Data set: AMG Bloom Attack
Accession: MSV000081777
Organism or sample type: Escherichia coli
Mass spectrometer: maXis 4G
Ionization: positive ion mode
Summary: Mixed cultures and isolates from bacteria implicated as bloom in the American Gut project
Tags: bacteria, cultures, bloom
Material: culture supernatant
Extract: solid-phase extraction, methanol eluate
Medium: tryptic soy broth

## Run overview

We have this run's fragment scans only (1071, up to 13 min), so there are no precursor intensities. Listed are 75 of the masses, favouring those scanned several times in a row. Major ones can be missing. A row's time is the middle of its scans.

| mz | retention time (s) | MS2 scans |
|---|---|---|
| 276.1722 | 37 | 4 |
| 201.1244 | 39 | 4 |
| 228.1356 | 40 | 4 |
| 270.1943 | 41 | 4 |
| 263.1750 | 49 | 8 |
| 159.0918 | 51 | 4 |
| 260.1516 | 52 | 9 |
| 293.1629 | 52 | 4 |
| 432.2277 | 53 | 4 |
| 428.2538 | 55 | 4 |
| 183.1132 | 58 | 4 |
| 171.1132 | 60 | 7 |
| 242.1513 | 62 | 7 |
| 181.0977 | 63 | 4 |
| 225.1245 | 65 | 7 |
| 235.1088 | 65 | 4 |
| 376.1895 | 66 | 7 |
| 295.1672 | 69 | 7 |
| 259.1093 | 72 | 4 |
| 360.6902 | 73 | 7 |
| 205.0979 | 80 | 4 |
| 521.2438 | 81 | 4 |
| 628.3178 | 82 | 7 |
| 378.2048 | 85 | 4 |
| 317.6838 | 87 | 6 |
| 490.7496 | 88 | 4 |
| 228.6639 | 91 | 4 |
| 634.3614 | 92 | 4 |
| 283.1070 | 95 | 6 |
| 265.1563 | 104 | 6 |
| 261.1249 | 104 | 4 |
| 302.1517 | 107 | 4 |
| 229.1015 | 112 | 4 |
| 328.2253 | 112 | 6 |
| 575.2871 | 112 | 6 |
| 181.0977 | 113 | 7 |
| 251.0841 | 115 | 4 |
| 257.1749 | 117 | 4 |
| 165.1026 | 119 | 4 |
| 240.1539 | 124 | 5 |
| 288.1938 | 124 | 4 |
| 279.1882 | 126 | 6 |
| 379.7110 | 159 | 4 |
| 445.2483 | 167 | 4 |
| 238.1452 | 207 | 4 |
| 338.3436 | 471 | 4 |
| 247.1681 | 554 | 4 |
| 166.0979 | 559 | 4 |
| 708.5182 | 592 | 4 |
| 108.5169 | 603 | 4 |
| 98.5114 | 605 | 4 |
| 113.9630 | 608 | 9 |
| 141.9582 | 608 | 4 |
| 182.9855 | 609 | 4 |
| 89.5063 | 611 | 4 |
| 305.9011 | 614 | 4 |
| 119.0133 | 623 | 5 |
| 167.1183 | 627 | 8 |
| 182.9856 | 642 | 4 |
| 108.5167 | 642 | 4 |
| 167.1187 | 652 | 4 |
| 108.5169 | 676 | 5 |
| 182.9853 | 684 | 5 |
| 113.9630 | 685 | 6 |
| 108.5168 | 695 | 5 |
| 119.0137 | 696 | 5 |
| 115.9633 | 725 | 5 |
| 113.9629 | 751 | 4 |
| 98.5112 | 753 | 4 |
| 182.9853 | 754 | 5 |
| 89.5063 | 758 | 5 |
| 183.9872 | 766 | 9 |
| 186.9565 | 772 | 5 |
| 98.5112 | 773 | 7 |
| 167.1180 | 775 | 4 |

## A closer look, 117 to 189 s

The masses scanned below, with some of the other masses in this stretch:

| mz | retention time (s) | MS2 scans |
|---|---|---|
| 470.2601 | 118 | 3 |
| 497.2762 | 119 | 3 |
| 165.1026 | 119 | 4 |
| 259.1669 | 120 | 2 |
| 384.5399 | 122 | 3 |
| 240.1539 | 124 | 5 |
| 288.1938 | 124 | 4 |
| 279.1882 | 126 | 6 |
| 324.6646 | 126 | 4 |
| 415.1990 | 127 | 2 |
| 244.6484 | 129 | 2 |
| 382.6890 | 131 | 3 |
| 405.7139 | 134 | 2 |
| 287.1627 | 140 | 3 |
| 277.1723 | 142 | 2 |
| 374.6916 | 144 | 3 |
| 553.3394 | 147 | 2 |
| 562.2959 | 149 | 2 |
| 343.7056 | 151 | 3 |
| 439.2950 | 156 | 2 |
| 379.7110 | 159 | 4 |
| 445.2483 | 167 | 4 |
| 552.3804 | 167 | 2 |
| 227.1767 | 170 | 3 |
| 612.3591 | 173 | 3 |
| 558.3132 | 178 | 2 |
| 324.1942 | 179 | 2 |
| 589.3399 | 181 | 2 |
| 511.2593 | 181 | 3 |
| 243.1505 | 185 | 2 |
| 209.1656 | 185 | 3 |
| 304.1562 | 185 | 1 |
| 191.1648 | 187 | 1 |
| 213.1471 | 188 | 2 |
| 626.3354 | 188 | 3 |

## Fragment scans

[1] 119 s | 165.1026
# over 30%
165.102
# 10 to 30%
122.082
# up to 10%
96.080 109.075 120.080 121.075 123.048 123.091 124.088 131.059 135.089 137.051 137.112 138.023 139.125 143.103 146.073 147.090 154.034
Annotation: C9H13N2O+; most likely C9H12N2O as [M+H]+. No structure assigned. Class: Diazines.
Peak formulas, by exact mass:
109.075: C6H9N2+ (loss of C3H4O)
120.080: C8H10N+ (loss of CH3NO)
121.075: C7H9N2+ (loss of C2H4O)
123.091: C7H11N2+ (loss of C2H2O)
147.090: C9H11N2+ (loss of H2O)
165.102: C9H13N2O+ precursor

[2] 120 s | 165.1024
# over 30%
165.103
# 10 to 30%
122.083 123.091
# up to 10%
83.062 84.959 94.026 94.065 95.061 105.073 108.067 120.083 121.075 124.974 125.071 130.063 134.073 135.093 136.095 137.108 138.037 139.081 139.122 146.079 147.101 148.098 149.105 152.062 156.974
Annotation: C9H13N2O+; most likely C9H12N2O as [M+H]+. No structure assigned.
Peak formulas, by exact mass:
95.061: C5H7N2+ (loss of C4H6O)
121.075: C7H9N2+ (loss of C2H4O)
123.091: C7H11N2+ (loss of C2H2O)
125.071: C6H9N2O+ (loss of C3H4)
137.108: C8H13N2+ (loss of CO)
165.103: C9H13N2O+ precursor

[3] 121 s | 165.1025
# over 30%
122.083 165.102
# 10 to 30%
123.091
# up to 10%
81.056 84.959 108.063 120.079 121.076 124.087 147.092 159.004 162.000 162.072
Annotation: C9H13N2O+; most likely C9H12N2O as [M+H]+. No structure assigned. Class: Diazines.
Peak formulas, by exact mass:
120.079: C8H10N+ (loss of CH3NO)
121.076: C7H9N2+ (loss of C2H4O)
123.091: C7H11N2+ (loss of C2H2O)
147.092: C9H11N2+ (loss of H2O)
165.102: C9H13N2O+ precursor

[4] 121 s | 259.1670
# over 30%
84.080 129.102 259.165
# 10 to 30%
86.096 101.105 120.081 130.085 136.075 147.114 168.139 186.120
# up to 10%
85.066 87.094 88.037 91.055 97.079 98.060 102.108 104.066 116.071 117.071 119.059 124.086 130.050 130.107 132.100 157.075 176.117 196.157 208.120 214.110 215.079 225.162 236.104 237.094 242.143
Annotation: C12H23N2O4+; most likely C12H22N2O4 as [M+H]+. No structure assigned.
Peak formulas, by exact mass:
84.080: C5H10N+
85.066: C5H9O+
86.096: C5H12N+
91.055: C7H7+
98.060: C5H8NO+
116.071: C5H10NO2+
117.071: C9H9+
119.059: C7H7N2+
120.081: C8H10N+
129.102: C6H13N2O+
130.050: C5H8NO3+
130.085: C6H12NO2+
132.100: C6H14NO2+
136.075: C8H10NO+
147.114: C6H15N2O2+
157.075: C10H9N2+
168.139: C10H18NO+ (loss of C2H5NO3)
259.165: C12H23N2O4+ precursor

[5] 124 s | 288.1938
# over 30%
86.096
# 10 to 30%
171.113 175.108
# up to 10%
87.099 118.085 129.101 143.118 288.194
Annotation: C13H26N3O4+; most likely C13H25N3O4 as [M+H]+. No structure assigned.
Peak formulas, by exact mass:
86.096: C5H12N+
118.085: C5H12NO2+
129.101: C6H13N2O+
143.118: C7H15N2O+
171.113: C8H15N2O2+
175.108: C7H15N2O3+
288.194: C13H26N3O4+ precursor
Ranked candidates for C13H25N3O4 [M+H]+:
Leu-Gly-Val, CC(C)CC(N)C(=O)NCC(=O)NC(C(=O)O)C(C)C (28%)
Ile-Gly-Val, CCC(C)C(N)C(=O)NCC(=O)NC(C(=O)O)C(C)C (17%)
something else (55%)

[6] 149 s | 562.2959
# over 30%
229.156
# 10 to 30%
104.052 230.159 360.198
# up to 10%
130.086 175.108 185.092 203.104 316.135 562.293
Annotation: C24H44N5O8S+; most likely C24H43N5O8S as [M+H]+. No structure assigned.
Peak formulas, by exact mass:
104.052: C4H10NS+
130.086: C6H12NO2+
175.108: C7H15N2O3+
185.092: C8H13N2O3+
203.104: C8H15N2O4+
316.135: C13H22N3O4S+
562.293: C24H44N5O8S+ precursor

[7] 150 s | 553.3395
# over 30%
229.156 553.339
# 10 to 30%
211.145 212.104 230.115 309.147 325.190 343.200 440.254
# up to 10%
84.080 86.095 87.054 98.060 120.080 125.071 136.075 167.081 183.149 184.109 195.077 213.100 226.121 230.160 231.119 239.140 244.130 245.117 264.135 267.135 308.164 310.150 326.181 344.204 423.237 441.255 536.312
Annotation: C26H45N6O7+; most likely C26H44N6O7 as [M+H]+. No structure assigned.
Peak formulas, by exact mass:
86.095: C5H12N+
120.080: C8H10N+
125.071: C6H9N2O+
167.081: C8H11N2O2+
183.149: C10H19N2O+
184.109: C8H14N3O2+
195.077: C9H11N2O3+
211.145: C11H19N2O2+
226.121: C15H16NO+
229.156: C11H21N2O3+
239.140: C12H19N2O3+
326.181: C14H24N5O4+
440.254: C25H34N3O4+
441.255: C22H37N2O7+
536.312: C26H42N5O7+ (loss of NH3)
553.339: C26H45N6O7+ precursor

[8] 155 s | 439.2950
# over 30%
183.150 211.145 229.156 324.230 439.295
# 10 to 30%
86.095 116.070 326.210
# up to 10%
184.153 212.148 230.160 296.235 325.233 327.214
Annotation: C22H39N4O5+; most likely C22H38N4O5 as [M+H]+. No structure assigned. Class: Polypeptides.
Peak formulas, by exact mass:
86.095: C5H12N+
116.070: C5H10NO2+
183.150: C10H19N2O+
211.145: C11H19N2O2+
439.295: C22H39N4O5+ precursor
Ranked candidates for C22H38N4O5 [M+H]+:
CC(C)CC(N)C(=O)N1CCCC1C(=O)NC(CC(C)C)C(=O)N1CCCC1C(=O)O (in silico) (7%)
CCC(C)C(N)C(=O)N1CCCC1C(=O)NC(CC(C)C)C(=O)N1CCCC1C(=O)O (in silico) (4%)
CCC(C)C(NC(=O)C1CCCN1C(=O)C(N)CC(C)C)C(=O)N1CCCC1C(=O)O (in silico) (3%)
something else (86%)

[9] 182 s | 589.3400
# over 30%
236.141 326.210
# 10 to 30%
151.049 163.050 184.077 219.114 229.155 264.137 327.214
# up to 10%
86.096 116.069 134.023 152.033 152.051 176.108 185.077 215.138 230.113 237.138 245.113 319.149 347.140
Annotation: C29H45N6O7+; most likely C29H44N6O7 as [M+H]+. No structure assigned.
Peak formulas, by exact mass:
86.096: C5H12N+
151.049: C7H7N2O2+
152.033: C7H6NO3+
163.050: C8H7N2O2+
184.077: C12H10NO+
215.138: C10H19N2O3+
219.114: C12H15N2O2+
229.155: C11H21N2O3+
236.141: C17H18N+
237.138: C16H17N2+

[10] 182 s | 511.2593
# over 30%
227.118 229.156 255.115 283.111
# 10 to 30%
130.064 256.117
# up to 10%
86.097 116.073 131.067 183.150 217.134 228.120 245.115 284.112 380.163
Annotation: C27H35N4O6+; most likely C27H34N4O6 as [M+H]+. No structure assigned.
Peak formulas, by exact mass:
86.097: C5H12N+
130.064: C9H8N+
227.118: C14H15N2O+
229.156: C11H21N2O3+

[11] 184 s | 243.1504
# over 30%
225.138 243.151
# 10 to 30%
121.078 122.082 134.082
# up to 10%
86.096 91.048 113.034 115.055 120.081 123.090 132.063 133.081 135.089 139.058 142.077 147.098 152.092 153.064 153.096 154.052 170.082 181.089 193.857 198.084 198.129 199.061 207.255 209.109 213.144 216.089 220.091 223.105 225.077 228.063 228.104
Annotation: C15H19N2O+; most likely C15H18N2O as [M+H]+. No structure assigned. A better scan would help confirm this.
Peak formulas, by exact mass:
86.096: C5H12N+
115.055: C9H7+
120.081: C8H10N+
123.090: C7H11N2+
198.129: C14H16N+ (loss of CH3NO)
209.109: C14H13N2+
225.138: C15H17N2+ (loss of H2O)
243.151: C15H19N2O+ precursor

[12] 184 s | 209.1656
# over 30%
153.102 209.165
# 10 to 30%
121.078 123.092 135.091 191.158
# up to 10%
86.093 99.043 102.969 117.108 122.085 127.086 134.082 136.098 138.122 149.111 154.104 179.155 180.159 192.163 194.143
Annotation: C12H21N2O+; most likely C12H20N2O as [M+H]+. No structure assigned.
Peak formulas, by exact mass:
123.092: C7H11N2+ (loss of C5H10O)
135.091: C8H11N2+ (loss of C4H10O)
153.102: C8H13N2O+ (loss of C4H8)
179.155: C11H19N2+ (loss of CH2O)
209.165: C12H21N2O+ precursor
Ranked candidates for C12H20N2O [M+H]+:
[4-[butyl(methyl)amino]-6-methyl-3-pyridinyl]methanol, CCCCN(C)c1cc(C)ncc1CO (10%)
Cc1cc(N(C)CC(C)C)c(CO)cn1 (9%)
something else (81%)

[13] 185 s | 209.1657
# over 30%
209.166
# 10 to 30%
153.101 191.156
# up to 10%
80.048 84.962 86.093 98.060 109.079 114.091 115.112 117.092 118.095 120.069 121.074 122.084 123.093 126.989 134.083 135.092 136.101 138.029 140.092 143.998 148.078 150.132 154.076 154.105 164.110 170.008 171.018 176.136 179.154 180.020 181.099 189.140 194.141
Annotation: C12H21N2O+; most likely C12H20N2O as [M+H]+. No structure assigned. A better scan would help confirm this.
Peak formulas, by exact mass:
80.048: C5H6N+
98.060: C5H8NO+
114.091: C6H12NO+ (loss of C6H9N)
115.112: C7H15O+ (loss of C5H6N2)
121.074: C7H9N2+ (loss of C5H12O)
123.093: C7H11N2+ (loss of C5H10O)
135.092: C8H11N2+ (loss of C4H10O)
153.101: C8H13N2O+ (loss of C4H8)
179.154: C11H19N2+ (loss of CH2O)
191.156: C12H19N2+ (loss of H2O)
209.166: C12H21N2O+ precursor
Ranked candidates for C12H20N2O [M+H]+:
[4-[butyl(methyl)amino]-6-methyl-3-pyridinyl]methanol, CCCCN(C)c1cc(C)ncc1CO (9%)
Cc1cc(N(C)CC(C)C)c(CO)cn1 (9%)
something else (82%)

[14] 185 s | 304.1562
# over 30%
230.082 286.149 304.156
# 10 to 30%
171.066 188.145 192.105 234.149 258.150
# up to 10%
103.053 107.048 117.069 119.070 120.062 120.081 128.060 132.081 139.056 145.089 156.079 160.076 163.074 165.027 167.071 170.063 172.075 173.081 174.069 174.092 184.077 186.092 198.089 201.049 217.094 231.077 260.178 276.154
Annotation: C17H22NO4+; most likely C17H21NO4 as [M+H]+. No structure assigned.
Peak formulas, by exact mass:
117.069: C9H9+
119.070: C5H11O3+
132.081: C9H10N+
160.076: C10H10NO+
171.066: C8H11O4+
172.075: C11H10NO+
173.081: C8H13O4+
174.092: C11H12NO+
186.092: C12H12NO+
188.145: C13H18N+
230.082: C13H12NO3+ (loss of C4H10O)
234.149: C14H20NO2+ (loss of C3H2O2)
258.150: C16H20NO2+ (loss of CH2O2)
304.156: C17H22NO4+ precursor

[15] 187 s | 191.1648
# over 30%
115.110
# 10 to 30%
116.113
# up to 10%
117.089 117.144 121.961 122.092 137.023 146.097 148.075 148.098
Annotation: C10H23O3+; most likely C10H22O3 as [M+H]+. No structure assigned. Class: Organooxygen compounds. A better scan would help confirm this.
Peak formulas, by exact mass:
115.110: C7H15O+ (loss of C3H8O2)
Ranked candidates for C10H22O3 [M+H]+:
1-(1-butoxypropan-2-yloxy)propan-2-ol, CCCCOCC(C)OCC(C)O (13%)
something else (87%)

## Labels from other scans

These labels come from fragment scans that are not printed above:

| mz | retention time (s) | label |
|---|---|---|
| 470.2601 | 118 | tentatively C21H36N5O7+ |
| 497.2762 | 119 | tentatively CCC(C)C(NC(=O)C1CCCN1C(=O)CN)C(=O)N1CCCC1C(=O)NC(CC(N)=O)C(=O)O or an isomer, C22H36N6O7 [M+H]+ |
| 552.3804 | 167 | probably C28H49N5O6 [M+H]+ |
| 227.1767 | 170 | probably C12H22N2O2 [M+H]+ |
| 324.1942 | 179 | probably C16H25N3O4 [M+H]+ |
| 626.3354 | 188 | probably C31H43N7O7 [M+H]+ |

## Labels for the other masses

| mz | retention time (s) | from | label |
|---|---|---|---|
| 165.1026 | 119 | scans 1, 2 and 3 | probably C9H12N2O [M+H]+ |
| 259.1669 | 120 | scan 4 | probably C12H22N2O4 [M+H]+ |
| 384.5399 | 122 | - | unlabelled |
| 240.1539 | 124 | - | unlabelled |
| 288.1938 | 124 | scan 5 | probably C13H25N3O4 [M+H]+ |
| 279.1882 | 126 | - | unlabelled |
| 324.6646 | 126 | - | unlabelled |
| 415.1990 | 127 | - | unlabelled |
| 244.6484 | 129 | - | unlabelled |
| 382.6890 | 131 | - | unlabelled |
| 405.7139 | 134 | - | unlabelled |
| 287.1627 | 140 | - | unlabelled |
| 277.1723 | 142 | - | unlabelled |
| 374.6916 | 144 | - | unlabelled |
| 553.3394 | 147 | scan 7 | probably C26H44N6O7 [M+H]+ |
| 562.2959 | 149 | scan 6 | probably C24H43N5O8S [M+H]+ |
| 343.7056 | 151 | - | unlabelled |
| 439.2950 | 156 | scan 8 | probably C22H38N4O5 [M+H]+ |
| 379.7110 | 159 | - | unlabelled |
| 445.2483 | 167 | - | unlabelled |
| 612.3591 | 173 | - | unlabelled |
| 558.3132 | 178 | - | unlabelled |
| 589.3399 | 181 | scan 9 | probably C29H44N6O7 [M+H]+ |
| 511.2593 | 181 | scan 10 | probably C27H34N4O6 [M+H]+ |
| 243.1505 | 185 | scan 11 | probably C15H18N2O [M+H]+ |
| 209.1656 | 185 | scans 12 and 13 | probably C12H20N2O [M+H]+ |
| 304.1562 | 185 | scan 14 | probably C17H21NO4 [M+H]+ |
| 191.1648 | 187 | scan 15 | probably C10H22O3 [M+H]+ |
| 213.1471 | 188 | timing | probably [M+Na]+ of the molecule that gives 191.1648 (C10H22O3) |

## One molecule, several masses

- At 187 s, 2 masses probably come from one molecule, C10H22O3: 191.1648 [M+H]+ and 213.1471 [M+Na]+.